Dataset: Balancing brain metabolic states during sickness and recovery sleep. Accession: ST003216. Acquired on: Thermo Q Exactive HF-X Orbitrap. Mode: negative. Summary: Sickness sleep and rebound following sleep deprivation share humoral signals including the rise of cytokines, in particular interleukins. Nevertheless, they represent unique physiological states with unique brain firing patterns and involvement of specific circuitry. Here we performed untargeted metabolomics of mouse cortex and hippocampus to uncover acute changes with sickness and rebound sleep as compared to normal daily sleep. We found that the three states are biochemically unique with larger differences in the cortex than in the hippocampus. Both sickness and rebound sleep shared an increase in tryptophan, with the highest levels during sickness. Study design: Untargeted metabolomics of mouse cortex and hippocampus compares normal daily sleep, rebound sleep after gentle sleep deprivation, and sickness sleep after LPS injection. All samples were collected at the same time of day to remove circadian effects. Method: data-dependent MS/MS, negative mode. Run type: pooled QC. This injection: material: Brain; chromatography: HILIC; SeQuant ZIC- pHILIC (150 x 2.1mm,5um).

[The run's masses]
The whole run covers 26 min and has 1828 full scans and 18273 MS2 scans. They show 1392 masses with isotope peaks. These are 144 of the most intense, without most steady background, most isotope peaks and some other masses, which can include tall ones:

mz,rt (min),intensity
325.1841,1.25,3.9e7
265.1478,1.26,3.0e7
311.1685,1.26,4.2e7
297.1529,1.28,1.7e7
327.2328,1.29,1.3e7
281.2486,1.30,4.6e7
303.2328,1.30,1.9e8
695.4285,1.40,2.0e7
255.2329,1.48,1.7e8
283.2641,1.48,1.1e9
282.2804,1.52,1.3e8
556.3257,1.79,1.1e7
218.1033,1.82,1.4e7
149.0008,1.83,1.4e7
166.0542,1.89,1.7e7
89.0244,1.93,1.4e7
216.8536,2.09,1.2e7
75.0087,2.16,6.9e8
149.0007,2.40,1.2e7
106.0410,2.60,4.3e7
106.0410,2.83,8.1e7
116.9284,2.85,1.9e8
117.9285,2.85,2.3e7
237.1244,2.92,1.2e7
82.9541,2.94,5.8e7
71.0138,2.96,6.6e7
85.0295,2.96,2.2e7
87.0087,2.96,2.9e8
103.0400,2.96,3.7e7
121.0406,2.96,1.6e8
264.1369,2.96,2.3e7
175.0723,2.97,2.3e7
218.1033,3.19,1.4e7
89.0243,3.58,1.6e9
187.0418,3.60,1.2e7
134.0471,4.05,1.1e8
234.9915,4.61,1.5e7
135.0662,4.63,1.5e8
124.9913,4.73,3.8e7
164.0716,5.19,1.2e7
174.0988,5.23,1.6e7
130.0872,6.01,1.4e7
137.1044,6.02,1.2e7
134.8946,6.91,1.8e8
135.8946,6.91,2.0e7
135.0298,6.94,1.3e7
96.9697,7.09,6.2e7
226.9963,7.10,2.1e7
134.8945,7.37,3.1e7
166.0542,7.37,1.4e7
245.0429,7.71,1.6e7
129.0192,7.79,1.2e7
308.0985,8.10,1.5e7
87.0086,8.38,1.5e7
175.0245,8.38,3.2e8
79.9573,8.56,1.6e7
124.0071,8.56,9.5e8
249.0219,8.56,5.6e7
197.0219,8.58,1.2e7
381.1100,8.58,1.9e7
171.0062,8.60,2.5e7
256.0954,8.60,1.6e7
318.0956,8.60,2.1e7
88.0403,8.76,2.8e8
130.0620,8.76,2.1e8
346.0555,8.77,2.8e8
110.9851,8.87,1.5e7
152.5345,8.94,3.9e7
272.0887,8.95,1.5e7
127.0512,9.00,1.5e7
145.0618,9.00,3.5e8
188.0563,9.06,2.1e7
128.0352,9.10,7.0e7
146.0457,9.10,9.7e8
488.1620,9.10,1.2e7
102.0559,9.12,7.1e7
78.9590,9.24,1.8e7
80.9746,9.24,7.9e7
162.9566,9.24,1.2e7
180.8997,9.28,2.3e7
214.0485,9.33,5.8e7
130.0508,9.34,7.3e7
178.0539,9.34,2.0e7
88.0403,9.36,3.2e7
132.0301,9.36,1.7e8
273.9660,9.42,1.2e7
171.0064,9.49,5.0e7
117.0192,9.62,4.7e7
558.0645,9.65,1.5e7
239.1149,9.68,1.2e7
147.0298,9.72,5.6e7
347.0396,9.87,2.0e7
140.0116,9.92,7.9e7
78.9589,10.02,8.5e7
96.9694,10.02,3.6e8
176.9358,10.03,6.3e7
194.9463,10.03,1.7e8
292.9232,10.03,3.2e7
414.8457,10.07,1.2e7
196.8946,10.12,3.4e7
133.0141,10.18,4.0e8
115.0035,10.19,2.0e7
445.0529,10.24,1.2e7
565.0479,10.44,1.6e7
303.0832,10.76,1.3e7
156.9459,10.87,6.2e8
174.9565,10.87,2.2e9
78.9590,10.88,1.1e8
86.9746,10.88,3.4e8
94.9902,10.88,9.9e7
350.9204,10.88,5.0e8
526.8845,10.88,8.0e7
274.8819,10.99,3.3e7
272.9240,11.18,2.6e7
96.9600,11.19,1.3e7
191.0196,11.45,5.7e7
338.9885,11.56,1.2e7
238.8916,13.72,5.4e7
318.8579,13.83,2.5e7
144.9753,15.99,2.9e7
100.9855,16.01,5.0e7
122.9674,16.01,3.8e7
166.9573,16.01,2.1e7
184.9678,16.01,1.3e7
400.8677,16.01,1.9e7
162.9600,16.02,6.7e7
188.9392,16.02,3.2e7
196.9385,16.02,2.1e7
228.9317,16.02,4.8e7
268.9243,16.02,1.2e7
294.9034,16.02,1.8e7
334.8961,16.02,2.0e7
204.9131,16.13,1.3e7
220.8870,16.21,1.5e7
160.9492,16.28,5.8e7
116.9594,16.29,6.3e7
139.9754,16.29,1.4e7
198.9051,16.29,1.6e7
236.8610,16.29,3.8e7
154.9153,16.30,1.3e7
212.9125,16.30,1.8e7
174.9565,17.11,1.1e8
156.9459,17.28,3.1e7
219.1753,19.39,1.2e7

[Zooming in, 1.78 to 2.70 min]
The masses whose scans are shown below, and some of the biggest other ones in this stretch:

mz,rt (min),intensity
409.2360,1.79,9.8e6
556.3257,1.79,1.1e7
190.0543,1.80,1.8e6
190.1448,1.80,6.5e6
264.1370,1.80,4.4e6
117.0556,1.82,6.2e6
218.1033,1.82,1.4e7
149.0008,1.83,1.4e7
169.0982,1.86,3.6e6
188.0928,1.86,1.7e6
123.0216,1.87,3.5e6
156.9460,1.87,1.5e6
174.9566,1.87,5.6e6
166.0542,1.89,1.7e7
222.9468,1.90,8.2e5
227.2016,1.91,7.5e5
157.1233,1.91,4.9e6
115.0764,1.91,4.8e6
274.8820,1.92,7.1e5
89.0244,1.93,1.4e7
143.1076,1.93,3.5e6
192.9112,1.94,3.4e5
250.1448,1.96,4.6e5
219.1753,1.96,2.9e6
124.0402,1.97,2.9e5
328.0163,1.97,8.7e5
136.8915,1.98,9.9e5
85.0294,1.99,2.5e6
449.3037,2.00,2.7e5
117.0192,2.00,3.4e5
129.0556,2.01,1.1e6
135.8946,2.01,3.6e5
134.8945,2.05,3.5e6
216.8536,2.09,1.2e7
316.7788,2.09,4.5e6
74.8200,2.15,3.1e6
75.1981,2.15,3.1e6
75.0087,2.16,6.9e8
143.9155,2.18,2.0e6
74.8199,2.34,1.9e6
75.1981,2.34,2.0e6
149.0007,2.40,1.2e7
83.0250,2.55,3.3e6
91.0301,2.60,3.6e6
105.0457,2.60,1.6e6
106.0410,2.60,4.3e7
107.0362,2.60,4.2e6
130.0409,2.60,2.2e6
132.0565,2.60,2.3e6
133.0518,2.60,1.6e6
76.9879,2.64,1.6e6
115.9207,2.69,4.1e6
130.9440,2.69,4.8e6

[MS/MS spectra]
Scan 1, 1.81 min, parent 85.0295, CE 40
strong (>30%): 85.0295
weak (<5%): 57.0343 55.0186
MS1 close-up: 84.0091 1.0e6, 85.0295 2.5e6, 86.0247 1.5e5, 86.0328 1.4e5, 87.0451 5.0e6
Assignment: C4H5O2-; most likely C4H6O2 as [M-H]-. No structure assigned. Estimated probability 0.99.
Peaks:
55.0186 C3H3O- loss of CH2O
57.0343 C3H5O- loss of CO
85.0295 precursor
Candidates for C4H6O2 [M-H]-, with the chance of each:
Methacrylic acid, C=C(C)C(=O)O 0.33
Crotonic acid, CC=CC(=O)O 0.14
something else 0.53

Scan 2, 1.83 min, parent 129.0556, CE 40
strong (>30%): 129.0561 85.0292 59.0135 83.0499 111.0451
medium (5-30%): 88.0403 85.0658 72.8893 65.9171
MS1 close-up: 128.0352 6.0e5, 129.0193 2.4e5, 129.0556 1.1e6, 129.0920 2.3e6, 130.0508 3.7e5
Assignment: Ion formula C6H9O3-; adduct and structure open. A better scan would help confirm this. Estimated probability 0.98. The spectrum may be mixed.
Peaks:
59.0135 C2H3O2- loss of C4H6O
83.0499 C5H7O- loss of CH2O2
85.0292 C4H5O2- loss of C2H4O
85.0658 C5H9O- loss of CO2
111.0451 C6H7O2- loss of H2O
129.0561 precursor

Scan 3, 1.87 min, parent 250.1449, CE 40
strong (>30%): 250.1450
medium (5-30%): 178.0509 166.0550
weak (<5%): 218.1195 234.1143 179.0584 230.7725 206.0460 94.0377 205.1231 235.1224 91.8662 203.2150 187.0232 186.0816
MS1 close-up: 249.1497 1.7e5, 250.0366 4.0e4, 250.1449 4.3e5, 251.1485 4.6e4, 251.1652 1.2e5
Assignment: Ion formula C14H20NO3-; adduct and structure open. A better scan would help confirm this.

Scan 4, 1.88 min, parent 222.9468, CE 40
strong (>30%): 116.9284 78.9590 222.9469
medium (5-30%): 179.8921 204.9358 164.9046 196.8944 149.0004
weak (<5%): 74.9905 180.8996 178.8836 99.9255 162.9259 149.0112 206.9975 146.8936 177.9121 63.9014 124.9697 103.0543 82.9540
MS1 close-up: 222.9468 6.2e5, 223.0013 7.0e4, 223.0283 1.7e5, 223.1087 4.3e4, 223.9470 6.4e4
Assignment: Likely inorganic or metal-containing ion. Estimated probability 0.80.

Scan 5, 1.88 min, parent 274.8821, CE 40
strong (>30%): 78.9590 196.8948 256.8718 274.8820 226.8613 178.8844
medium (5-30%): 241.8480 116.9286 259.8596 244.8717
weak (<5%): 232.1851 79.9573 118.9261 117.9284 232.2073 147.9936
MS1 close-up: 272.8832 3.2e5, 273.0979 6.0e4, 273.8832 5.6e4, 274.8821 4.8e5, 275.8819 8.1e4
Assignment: Likely inorganic or metal-containing ion. Estimated probability 0.80.

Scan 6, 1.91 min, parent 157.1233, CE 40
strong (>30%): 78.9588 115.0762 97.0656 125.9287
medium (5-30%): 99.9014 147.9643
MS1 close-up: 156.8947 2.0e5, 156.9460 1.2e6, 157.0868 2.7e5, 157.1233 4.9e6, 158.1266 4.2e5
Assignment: C9H17O2-; most likely C9H18O2 as [M-H]-. No structure assigned. Some main peaks are unassigned, so the spectrum may be mixed.

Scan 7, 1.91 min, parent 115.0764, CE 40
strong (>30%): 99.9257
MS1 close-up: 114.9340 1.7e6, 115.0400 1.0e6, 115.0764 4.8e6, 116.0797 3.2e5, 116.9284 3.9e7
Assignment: Ion formula C6H11O2-; adduct and structure open. May be an in-source fragment. Some main peaks are unassigned, so the spectrum may be mixed.

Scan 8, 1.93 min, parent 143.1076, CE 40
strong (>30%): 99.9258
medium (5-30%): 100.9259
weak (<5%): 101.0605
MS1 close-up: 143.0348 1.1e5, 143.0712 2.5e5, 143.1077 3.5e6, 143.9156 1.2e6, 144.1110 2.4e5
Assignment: C8H15O2-; most likely C8H16O2 as [M-H]-. No structure assigned. Some main peaks are unassigned, so the spectrum may be mixed.

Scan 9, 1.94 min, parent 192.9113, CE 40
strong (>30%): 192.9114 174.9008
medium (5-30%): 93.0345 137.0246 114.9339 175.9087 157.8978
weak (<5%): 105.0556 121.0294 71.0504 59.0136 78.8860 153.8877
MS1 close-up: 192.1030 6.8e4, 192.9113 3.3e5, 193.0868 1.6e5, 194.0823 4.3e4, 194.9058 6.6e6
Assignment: Likely inorganic or metal-containing ion. Estimated probability 0.80.

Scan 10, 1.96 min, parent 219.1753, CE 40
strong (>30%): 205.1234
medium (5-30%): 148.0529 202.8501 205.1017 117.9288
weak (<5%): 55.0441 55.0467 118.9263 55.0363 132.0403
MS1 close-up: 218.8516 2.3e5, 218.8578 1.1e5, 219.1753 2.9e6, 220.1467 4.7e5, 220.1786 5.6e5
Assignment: Ion formula probably C15H23O-. Some main peaks are unassigned, so the spectrum may be mixed.

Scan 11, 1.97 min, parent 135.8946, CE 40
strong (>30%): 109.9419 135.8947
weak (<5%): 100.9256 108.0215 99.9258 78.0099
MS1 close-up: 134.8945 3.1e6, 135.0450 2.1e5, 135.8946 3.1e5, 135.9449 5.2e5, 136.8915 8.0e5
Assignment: Likely inorganic or metal-containing ion. Estimated probability 0.80. The spectrum may be mixed.

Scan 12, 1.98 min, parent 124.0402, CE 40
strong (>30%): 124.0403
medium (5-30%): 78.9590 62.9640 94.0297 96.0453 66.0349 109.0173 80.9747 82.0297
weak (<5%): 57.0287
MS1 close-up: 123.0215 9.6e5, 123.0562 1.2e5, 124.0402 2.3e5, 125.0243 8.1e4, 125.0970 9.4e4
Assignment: Ion formula C6H6NO2-; adduct and structure open. Estimated probability 1.00.
Peaks:
66.0349 C4H4N- loss of C2H2O2
82.0297 C4H4NO- loss of C2H2O
94.0297 C5H4NO- loss of CH2O
96.0453 C5H6NO- loss of CO
109.0173 C5H3NO2-•
124.0403 precursor

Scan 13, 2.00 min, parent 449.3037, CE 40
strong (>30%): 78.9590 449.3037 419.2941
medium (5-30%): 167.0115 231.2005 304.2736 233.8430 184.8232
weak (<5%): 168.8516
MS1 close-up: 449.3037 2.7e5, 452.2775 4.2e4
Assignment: C23H46O6P-; most likely C23H47O6P as [M-H]-. No structure assigned. Estimated probability 0.73.
Peaks:
78.9590 O3P-
167.0115 C4H8O5P-
419.2941 C22H44O5P- loss of CH2O
449.3037 precursor
Candidates for C23H47O6P [M-H]-, with the chance of each:
CCCCCCCCCCCCCCCCCCOP1(=O)OCC(CO)(CO)CO1 (in silico) 0.10
something else 0.90

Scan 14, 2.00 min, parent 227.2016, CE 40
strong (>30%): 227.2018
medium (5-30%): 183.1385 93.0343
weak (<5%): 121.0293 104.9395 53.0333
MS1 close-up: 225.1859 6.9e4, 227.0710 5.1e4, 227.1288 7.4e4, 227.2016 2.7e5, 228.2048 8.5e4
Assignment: C14H27O2-; most likely C14H28O2 as [M-H]-. No structure assigned.

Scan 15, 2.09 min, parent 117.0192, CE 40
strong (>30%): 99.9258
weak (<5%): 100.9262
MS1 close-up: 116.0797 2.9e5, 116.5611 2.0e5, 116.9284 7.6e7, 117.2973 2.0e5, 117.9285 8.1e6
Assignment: Ion formula C4H5O4-; adduct and structure open. The spectrum may be mixed.

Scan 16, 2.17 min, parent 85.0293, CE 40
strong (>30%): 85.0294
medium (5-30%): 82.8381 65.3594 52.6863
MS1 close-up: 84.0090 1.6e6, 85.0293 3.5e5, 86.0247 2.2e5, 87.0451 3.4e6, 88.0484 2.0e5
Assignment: Ion formula C4H5O2-; adduct and structure open. A better scan would help confirm this.

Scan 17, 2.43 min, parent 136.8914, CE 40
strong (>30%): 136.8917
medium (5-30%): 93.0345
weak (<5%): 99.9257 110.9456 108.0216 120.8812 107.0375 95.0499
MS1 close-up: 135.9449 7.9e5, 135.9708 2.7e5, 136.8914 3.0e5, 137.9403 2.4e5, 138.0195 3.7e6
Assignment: No formula scored well. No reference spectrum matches.

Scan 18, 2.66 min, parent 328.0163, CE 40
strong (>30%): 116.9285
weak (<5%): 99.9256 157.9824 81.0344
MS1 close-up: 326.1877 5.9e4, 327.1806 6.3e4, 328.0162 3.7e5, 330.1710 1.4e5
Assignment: Likely inorganic or metal-containing ion. Estimated probability 0.65.

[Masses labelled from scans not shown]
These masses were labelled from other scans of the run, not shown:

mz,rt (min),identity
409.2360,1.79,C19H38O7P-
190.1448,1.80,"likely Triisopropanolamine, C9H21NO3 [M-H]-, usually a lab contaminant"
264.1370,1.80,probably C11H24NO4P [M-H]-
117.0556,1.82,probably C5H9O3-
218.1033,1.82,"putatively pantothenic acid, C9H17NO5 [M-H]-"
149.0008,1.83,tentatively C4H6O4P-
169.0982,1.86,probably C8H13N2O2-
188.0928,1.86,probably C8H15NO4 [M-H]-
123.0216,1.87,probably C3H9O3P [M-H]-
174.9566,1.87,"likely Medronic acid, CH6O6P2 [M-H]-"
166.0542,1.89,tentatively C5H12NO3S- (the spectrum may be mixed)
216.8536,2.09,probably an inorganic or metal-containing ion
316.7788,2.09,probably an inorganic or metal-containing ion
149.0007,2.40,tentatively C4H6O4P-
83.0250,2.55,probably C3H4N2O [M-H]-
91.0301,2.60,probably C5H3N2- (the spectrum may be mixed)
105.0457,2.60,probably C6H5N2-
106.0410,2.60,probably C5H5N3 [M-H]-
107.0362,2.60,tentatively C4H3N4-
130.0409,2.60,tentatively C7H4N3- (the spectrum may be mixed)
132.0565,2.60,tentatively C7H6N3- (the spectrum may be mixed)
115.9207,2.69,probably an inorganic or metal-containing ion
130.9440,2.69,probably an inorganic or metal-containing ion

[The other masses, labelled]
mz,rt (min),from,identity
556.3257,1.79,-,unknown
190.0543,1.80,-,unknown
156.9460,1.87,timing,probably [M-H-H2O]- of the molecule that gives 174.9566 (likely Medronic acid)
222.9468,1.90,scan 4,probably an inorganic or metal-containing ion
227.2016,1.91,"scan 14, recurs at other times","probably C14H28O2 [M-H]- (perhaps background, or a peak's tail)"
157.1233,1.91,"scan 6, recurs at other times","probably C9H18O2 [M-H]- (the spectrum may be mixed) (perhaps background, or a peak's tail)"
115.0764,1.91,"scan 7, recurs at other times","probably C6H11O2- (the spectrum may be mixed) (perhaps background, or a peak's tail)"
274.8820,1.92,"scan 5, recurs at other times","probably an inorganic or metal-containing ion (perhaps background, or a peak's tail)"
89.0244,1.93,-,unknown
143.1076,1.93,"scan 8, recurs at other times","probably C8H16O2 [M-H]- (the spectrum may be mixed) (perhaps background, or a peak's tail)"
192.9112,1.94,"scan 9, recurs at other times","probably an inorganic or metal-containing ion (perhaps background, or a peak's tail)"
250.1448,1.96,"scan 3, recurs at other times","probably C14H20NO3- (perhaps background, or a peak's tail)"
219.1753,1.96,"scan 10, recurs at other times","tentatively C15H23O- (the spectrum may be mixed) (perhaps background, or a peak's tail)"
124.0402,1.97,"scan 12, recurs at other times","C6H6NO2- (perhaps background, or a peak's tail)"
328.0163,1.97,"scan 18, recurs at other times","probably an inorganic or metal-containing ion (perhaps background, or a peak's tail)"
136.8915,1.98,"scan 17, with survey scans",probably an isotope peak of 134.8945
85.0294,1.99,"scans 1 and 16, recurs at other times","probably C4H6O2 [M-H]- (perhaps background, or a peak's tail)"
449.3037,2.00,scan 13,probably C23H47O6P [M-H]-
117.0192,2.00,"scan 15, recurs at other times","probably C4H5O4- (the spectrum may be mixed) (perhaps background, or a peak's tail)"
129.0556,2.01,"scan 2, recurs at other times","probably C6H9O3- (the spectrum may be mixed) (perhaps background, or a peak's tail)"
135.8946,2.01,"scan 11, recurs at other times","probably an inorganic or metal-containing ion (perhaps background, or a peak's tail)"
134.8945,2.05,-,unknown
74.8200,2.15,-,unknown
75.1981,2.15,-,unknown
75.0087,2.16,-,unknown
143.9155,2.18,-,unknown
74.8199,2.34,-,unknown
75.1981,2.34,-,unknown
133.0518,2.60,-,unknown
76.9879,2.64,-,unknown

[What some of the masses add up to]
- At 1.87 min, 2 masses probably come from one molecule, likely Medronic acid (CH6O6P2): 174.9566 [M-H]- and 156.9460 [M-H-H2O]-.